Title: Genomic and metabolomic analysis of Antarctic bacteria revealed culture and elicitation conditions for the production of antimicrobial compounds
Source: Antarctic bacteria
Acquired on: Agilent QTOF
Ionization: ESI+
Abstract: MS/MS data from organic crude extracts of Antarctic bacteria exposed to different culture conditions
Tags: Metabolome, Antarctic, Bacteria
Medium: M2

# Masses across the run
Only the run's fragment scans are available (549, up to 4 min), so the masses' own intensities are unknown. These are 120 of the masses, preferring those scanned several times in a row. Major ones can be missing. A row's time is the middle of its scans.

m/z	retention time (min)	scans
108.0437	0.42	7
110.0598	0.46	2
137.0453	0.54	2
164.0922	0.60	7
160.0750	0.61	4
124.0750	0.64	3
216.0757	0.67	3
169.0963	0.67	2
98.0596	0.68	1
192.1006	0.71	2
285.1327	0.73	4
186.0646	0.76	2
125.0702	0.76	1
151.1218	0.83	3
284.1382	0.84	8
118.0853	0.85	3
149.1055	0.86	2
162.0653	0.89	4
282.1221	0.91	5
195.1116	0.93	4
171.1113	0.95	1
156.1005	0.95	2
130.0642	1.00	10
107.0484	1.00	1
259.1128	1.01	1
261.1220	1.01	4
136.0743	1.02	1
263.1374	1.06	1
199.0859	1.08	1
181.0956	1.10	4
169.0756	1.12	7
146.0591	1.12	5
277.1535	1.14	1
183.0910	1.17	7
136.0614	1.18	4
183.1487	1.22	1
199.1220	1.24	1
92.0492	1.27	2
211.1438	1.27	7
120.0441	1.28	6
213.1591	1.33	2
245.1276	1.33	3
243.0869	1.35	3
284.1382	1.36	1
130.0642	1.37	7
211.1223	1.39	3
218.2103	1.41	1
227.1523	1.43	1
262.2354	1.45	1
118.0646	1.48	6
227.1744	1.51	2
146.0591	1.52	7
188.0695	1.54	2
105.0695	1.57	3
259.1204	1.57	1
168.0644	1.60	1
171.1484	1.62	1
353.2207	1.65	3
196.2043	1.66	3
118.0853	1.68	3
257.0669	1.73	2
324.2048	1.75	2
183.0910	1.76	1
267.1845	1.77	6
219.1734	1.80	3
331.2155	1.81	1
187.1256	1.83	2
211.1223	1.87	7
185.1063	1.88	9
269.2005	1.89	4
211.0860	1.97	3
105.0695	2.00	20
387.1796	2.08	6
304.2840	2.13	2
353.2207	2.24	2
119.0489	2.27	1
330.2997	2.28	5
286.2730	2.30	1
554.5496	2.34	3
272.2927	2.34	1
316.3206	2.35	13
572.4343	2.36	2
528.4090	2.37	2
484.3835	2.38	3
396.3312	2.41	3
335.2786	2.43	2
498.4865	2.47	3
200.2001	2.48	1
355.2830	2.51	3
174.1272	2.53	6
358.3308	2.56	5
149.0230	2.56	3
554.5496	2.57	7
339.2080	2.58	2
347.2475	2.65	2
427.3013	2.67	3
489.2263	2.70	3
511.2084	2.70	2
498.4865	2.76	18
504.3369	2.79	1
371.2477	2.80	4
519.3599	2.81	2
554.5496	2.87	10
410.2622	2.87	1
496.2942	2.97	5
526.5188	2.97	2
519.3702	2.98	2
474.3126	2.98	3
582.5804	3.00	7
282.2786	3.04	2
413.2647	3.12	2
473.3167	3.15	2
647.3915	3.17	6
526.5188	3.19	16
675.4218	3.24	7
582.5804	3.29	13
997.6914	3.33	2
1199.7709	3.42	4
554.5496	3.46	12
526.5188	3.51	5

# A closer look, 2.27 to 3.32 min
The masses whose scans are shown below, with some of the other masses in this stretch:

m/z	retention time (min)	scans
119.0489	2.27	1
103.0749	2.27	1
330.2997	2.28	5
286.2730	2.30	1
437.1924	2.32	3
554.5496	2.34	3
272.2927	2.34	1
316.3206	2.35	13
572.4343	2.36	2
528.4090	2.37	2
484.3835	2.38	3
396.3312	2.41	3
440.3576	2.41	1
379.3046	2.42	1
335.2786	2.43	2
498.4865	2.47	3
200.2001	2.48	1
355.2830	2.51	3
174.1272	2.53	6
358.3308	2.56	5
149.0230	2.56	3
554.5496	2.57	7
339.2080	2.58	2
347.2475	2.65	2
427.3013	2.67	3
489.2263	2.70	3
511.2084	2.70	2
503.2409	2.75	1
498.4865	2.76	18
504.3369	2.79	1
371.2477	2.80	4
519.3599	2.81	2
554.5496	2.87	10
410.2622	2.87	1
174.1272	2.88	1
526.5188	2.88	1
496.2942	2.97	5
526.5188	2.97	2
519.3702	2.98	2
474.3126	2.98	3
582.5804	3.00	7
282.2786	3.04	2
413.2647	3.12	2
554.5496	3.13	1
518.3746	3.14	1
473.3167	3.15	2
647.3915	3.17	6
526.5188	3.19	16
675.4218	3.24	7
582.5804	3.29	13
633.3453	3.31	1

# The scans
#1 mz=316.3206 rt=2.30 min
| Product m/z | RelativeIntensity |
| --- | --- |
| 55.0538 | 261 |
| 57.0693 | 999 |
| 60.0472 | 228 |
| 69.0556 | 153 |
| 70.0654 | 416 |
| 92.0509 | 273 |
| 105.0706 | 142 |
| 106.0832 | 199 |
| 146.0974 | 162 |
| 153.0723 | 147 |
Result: Ion C19H42NO2+, likely [M+H]+ of C19H41NO2; structure open.
Possible structures (probability):
2-[2-hydroxyethyl(pentadecyl)amino]ethanol, CCCCCCCCCCCCCCCN(CCO)CCO as [M+H]+: 35%
FA 19:0, CCCCCCCCCCCCCCCCCCC(=O)O as [M+NH4]+: 7%
Methyl stearate, CCCCCCCCCCCCCCCCCC(=O)OC as [M+NH4]+: 6%
not listed: 52%
Assigned peaks:
55.0538: C4H7+
57.0693: C4H9+
70.0654: C4H8N+

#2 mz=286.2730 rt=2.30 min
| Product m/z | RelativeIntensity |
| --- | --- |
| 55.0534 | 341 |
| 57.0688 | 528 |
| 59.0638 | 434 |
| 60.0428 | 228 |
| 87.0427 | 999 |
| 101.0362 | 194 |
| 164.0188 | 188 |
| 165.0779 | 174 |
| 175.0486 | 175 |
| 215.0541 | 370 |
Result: Ion formula probably C17H36NO2+.
Possible structures for C17H32O2 [M+NH4]+ (probability):
tridecyl 2-methylprop-2-enoate, C=C(C)C(=O)OCCCCCCCCCCCCC: 12%
not listed: 88%
Assigned peaks:
55.0534: C4H7+
57.0688: C4H9+
60.0428: C2H6NO+
87.0427: C4H7O2+ (loss of C13H29N)

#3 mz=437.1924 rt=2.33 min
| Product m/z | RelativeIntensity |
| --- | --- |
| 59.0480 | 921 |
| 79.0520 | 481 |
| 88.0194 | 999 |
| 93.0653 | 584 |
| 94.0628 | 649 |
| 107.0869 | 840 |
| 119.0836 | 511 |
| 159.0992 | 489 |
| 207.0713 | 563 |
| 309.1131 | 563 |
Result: Ion formula probably C24H30NaO6+. This scan alone may not settle the call.

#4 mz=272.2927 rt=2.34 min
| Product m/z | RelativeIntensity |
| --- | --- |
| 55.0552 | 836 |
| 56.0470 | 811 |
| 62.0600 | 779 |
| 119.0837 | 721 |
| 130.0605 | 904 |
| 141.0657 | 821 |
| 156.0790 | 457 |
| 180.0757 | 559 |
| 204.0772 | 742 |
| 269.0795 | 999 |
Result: Ion formula probably C17H38NO+. This scan alone may not settle the call. Much of the strong signal is not assigned to this ion.

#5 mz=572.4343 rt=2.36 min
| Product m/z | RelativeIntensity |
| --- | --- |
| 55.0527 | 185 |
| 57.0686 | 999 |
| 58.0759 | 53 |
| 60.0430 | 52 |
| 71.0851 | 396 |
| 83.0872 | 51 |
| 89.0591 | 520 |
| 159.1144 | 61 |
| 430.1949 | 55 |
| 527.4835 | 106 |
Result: [M+NH4]+ of C28H58O10; a weak lead is CCCCCCCCCCOCCOCCOCCOCCOCCOCCOCCOCCOCCO or something close to it.
Assigned peaks:
55.0527: C4H7+
57.0686: C4H9+
71.0851: C5H11+
89.0591: C4H9O2+

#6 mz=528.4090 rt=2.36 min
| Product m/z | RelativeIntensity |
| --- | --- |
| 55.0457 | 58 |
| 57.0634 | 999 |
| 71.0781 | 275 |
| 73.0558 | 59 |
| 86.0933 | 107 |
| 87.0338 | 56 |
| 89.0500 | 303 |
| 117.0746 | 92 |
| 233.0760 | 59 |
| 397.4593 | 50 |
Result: Ion formula probably C26H58NO9+. This scan alone may not settle the call. Much of the strong signal is not assigned to this ion.

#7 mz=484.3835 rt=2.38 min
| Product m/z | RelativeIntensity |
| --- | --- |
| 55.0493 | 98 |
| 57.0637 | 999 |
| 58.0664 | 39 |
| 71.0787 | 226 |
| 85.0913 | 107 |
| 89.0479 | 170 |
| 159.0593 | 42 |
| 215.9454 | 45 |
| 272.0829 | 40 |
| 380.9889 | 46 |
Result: Ion formula probably C24H54NO8+. This scan alone may not settle the call. Much of the strong signal is not assigned to this ion.

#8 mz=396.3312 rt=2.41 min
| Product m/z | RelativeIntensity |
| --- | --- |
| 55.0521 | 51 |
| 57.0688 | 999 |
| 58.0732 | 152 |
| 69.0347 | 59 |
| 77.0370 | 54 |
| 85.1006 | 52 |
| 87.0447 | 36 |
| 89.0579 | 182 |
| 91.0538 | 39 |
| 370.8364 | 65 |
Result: Ion C20H46NO6+, likely [M+NH4]+ of C20H42O6; structure open.
Possible structures for C20H42O6 [M+NH4]+ (probability):
2-[2-[2-[2-(2-decoxyethoxy)ethoxy]ethoxy]ethoxy]ethanol, CCCCCCCCCCOCCOCCOCCOCCOCCO: 10%
not listed: 90%
Assigned peaks:
57.0688: C4H9+
69.0347: C4H5O+
77.0370: C6H5+
85.1006: C6H13+
89.0579: C4H9O2+

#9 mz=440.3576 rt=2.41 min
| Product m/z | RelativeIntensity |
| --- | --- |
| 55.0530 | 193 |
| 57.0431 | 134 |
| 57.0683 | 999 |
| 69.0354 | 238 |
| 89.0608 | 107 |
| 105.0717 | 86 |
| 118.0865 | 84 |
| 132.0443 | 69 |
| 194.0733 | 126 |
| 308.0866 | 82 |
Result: Ion C22H50NO7+, likely [M+NH4]+ of C22H46O7; structure open.
Possible structures for C22H46O7 [M+NH4]+ (probability):
CCCCCCCCCCOCCOCCOCCOCCOCCOCCO: 50%
not listed: 50%
Assigned peaks:
55.0530: C4H7+
57.0683: C4H9+
89.0608: C4H9O2+

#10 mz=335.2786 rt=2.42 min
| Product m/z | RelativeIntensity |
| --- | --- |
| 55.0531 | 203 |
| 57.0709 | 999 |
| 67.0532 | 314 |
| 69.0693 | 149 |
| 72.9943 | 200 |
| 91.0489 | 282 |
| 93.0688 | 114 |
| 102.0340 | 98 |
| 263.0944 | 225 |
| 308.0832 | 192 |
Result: Ion C18H39O5+, likely [M+H]+ of C18H38O5; structure open. This scan alone may not settle the call.
Possible structures for C18H38O5 [M+H]+ (probability):
2-[2-[2-(2-decoxyethoxy)ethoxy]ethoxy]ethanol, CCCCCCCCCCOCCOCCOCCOCCO: 42%
2-[2-[2-[2-(3-methylnonoxy)ethoxy]ethoxy]ethoxy]ethanol, CCCCCCC(C)CCOCCOCCOCCOCCO: 5%
not listed: 53%
Assigned peaks:
55.0531: C4H7+
57.0709: C4H9+
67.0532: C5H7+
69.0693: C5H9+
93.0688: C7H9+

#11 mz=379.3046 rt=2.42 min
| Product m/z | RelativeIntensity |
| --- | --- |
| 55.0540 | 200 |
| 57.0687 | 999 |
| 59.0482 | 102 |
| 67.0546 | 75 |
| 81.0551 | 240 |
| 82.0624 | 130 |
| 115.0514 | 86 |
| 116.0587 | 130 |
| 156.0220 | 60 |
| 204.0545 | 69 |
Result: Appears at about the same time as scan 8, and the two masses fit one molecule, C20H42O6, as [M+NH4]+ there and [M+H]+ here. So this ion is probably C20H43O6+.
Assigned peaks:
55.0540: C4H7+
57.0687: C4H9+
59.0482: C3H7O+
67.0546: C5H7+

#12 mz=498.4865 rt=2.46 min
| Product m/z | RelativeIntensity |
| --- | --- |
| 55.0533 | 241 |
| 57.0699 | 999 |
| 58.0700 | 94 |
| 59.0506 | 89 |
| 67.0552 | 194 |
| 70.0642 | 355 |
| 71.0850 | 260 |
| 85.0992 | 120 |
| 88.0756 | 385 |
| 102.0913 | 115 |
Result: Ion formula C31H64NO3+; adduct and structure open.
Assigned peaks:
55.0533: C4H7+
57.0699: C4H9+
67.0552: C5H7+
71.0850: C5H11+

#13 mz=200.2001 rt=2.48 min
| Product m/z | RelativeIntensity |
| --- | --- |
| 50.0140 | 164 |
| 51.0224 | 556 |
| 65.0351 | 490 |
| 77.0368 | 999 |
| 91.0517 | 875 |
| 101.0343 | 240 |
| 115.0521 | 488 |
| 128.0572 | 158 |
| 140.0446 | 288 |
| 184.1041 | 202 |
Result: Ion formula probably C12H26NO+. Much of the strong signal is not assigned to this ion.

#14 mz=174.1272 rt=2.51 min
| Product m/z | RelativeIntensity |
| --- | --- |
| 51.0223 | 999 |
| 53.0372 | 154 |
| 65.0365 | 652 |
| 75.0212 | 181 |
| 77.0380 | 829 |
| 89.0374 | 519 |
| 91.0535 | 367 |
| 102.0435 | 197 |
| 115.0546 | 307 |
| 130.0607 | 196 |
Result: [M+H]+ of C12H15N; best candidate, uncertain: 2,2,4-Trimethyl-1,2-dihydroquinoline, CC1=CC(C)(C)Nc2ccccc21.
Possible structures for C12H15N [M+H]+ (probability):
2,2,4-Trimethyl-1,2-dihydroquinoline, CC1=CC(C)(C)Nc2ccccc21: 55%
not listed: 45%
Assigned peaks:
51.0223: C4H3+ (loss of C8H13N)
53.0372: C4H5+ (loss of C8H11N)
77.0380: C6H5+ (loss of C6H11N)
89.0374: C7H5+ (loss of C5H11N)
91.0535: C7H7+ (loss of C5H9N)
115.0546: C9H7+ (loss of C3H9N)

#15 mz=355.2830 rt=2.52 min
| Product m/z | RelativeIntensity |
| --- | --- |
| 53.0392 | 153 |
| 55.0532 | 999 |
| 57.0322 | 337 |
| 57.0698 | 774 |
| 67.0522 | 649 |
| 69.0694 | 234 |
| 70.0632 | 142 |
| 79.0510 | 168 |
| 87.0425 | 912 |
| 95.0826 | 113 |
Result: By mass alone: 87.0425 C4H7O2+, 69.0694 C5H9+, 57.0698 C4H9+, 57.0322 C3H5O+, 55.0532 C4H7+, 53.0392 C4H5+.

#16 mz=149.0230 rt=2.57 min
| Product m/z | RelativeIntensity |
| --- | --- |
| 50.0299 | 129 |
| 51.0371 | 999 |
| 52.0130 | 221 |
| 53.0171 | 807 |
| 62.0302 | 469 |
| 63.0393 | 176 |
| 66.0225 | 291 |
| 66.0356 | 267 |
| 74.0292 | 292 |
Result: Ion formula probably C8H5O3+. This scan alone may not settle the call. Much of the strong signal is not assigned to this ion.

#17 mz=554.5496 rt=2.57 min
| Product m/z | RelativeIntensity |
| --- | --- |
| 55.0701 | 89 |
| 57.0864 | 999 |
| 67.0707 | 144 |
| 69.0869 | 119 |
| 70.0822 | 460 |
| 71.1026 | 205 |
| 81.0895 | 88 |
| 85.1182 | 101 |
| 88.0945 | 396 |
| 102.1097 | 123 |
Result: Ion formula probably C35H72NO3+. This scan alone may not settle the call. Much of the strong signal is not assigned to this ion.

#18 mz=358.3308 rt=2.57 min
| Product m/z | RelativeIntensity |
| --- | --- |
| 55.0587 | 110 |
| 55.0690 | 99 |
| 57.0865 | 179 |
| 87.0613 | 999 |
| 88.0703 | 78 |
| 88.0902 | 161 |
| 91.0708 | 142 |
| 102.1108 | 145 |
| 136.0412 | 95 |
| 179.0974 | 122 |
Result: Ion formula probably C21H44NO3+. This scan alone may not settle the call. Much of the strong signal is not assigned to this ion.

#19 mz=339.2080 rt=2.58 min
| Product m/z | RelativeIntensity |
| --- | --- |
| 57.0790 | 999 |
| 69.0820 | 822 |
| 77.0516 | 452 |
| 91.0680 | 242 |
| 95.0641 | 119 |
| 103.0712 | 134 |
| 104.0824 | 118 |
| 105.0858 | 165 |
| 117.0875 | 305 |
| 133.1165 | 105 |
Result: Ion formula probably C21H27N2O2+. This scan alone may not settle the call. Much of the strong signal is not assigned to this ion.

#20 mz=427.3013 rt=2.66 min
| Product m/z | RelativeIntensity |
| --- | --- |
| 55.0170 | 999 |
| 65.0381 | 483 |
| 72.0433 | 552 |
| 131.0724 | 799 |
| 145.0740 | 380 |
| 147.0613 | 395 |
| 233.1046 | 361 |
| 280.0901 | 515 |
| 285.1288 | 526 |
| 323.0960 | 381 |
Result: By mass alone: 72.0433 C3H6NO+, 55.0170 C3H3O+.

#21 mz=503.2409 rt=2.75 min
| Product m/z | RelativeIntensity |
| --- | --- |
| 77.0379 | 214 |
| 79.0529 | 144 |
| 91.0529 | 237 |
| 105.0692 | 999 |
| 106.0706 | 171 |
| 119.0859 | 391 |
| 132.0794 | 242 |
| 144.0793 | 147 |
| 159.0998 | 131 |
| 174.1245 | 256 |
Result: By mass alone: 119.0859 C9H11+.

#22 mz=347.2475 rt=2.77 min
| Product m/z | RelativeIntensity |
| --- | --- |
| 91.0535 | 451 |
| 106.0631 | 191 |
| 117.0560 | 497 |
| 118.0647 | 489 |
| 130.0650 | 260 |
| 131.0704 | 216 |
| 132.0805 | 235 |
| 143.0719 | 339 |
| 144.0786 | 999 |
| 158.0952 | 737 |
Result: Ion formula probably C24H31N2+.
Possible structures for C24H30N2 [M+H]+ (probability):
CC1=CC(C)(C)Nc2ccc(C3(C)CC(C)(C)Nc4ccccc43)cc21: 16%
not listed: 84%
Assigned peaks:
91.0535: C7H7+
106.0631: C7H8N+
118.0647: C8H8N+
130.0650: C9H8N+
132.0805: C9H10N+
158.0952: C11H12N+ (loss of C13H19N)

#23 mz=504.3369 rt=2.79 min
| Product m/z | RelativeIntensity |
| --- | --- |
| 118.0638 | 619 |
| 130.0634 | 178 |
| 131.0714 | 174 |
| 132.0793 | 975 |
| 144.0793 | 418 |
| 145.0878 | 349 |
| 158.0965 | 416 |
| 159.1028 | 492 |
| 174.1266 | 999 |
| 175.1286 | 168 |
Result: By mass alone: 158.0965 C11H12N+.

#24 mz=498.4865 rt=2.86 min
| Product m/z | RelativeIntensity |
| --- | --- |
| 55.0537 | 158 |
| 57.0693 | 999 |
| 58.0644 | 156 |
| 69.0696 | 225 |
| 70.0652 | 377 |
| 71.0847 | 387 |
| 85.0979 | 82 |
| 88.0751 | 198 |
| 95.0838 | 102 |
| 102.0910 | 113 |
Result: Ion formula C31H64NO3+; adduct and structure open.
Assigned peaks:
55.0537: C4H7+
57.0693: C4H9+
69.0696: C5H9+
71.0847: C5H11+
95.0838: C7H11+

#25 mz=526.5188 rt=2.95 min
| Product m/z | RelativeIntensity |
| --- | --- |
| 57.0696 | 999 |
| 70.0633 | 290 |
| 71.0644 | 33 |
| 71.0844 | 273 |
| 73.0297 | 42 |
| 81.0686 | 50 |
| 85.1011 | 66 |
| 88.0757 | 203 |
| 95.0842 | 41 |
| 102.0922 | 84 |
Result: Ion formula C33H68NO3+; adduct and structure open.
Assigned peaks:
57.0696: C4H9+
71.0844: C5H11+
73.0297: C3H5O2+
81.0686: C6H9+
85.1011: C6H13+
95.0842: C7H11+

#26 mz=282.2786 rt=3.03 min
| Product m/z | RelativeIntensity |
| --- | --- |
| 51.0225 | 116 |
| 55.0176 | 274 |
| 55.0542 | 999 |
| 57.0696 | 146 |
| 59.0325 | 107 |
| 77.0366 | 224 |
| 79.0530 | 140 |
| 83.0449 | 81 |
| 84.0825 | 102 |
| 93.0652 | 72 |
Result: Ion formula C18H36NO+; adduct and structure open. Possibly formed in the source.
Assigned peaks:
51.0225: C4H3+
55.0176: C3H3O+
55.0542: C4H7+
57.0696: C4H9+
79.0530: C6H7+

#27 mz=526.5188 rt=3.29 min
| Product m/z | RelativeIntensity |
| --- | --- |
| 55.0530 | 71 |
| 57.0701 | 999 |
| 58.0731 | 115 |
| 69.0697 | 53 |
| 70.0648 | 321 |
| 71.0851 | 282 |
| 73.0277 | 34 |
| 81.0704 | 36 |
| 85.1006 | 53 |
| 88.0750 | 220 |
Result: Ion formula C33H68NO3+; adduct and structure open.
Assigned peaks:
55.0530: C4H7+
57.0701: C4H9+
69.0697: C5H9+
71.0851: C5H11+
85.1006: C6H13+

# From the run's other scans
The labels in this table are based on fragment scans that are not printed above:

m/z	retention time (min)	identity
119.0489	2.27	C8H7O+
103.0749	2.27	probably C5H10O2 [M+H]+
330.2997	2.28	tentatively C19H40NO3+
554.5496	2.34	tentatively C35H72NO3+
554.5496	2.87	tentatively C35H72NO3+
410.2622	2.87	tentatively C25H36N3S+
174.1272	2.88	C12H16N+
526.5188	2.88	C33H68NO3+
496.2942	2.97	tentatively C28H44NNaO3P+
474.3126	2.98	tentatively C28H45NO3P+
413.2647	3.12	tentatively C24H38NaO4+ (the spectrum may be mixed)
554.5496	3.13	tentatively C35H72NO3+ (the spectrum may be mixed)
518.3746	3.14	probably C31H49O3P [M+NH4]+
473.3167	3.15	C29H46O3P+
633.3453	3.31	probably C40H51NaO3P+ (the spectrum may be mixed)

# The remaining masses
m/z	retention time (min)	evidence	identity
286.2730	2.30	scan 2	tentatively C17H36NO2+
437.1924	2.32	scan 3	tentatively C24H30NaO6+
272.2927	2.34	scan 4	tentatively C17H38NO+ (the spectrum may be mixed)
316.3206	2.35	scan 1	probably C19H41NO2 [M+H]+
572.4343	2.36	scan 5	tentatively CCCCCCCCCCOCCOCCOCCOCCOCCOCCOCCOCCOCCO or an isomer, C28H58O10 [M+NH4]+, usually a lab contaminant
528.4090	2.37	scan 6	tentatively C26H58NO9+ (the spectrum may be mixed), in a PEG-type series, so probably a contaminant
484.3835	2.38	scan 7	tentatively C24H54NO8+ (the spectrum may be mixed), in a PEG-type series, so probably a contaminant
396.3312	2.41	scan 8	probably C20H42O6 [M+NH4]+, in a PEG-type series, so probably a contaminant
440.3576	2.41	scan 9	probably C22H46O7 [M+NH4]+, in a PEG-type series, so probably a contaminant
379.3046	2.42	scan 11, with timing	probably [M+H]+ of the molecule that gives 396.3312 (C20H42O6), in a PEG-type series, so probably a contaminant
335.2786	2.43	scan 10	probably C18H38O5 [M+H]+
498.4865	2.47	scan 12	C31H64NO3+
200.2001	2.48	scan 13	tentatively C12H26NO+ (the spectrum may be mixed)
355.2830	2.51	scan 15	unassigned
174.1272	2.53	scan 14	tentatively 2,2,4-Trimethyl-1,2-dihydroquinoline, C12H15N [M+H]+, usually a lab contaminant
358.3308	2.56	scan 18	tentatively C21H44NO3+ (the spectrum may be mixed)
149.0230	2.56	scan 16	tentatively C8H5O3+ (the spectrum may be mixed)
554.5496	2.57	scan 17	tentatively C35H72NO3+ (the spectrum may be mixed)
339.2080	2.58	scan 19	tentatively C21H27N2O2+ (the spectrum may be mixed)
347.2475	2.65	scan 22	tentatively C24H31N2+
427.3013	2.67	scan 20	unassigned
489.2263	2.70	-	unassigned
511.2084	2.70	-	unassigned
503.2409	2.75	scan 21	unassigned
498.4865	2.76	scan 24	C31H64NO3+
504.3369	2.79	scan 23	unassigned
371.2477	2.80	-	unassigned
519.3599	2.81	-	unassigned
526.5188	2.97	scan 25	C33H68NO3+
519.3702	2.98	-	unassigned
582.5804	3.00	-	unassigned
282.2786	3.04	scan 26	C18H36NO+
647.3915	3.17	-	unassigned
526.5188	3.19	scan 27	C33H68NO3+
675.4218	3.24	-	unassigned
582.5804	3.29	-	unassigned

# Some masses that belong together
- At 2.41 min, 2 masses probably come from one molecule, C20H42O6, in a PEG-type series, so probably a contaminant: 396.3312 [M+NH4]+ and 379.3046 [M+H]+.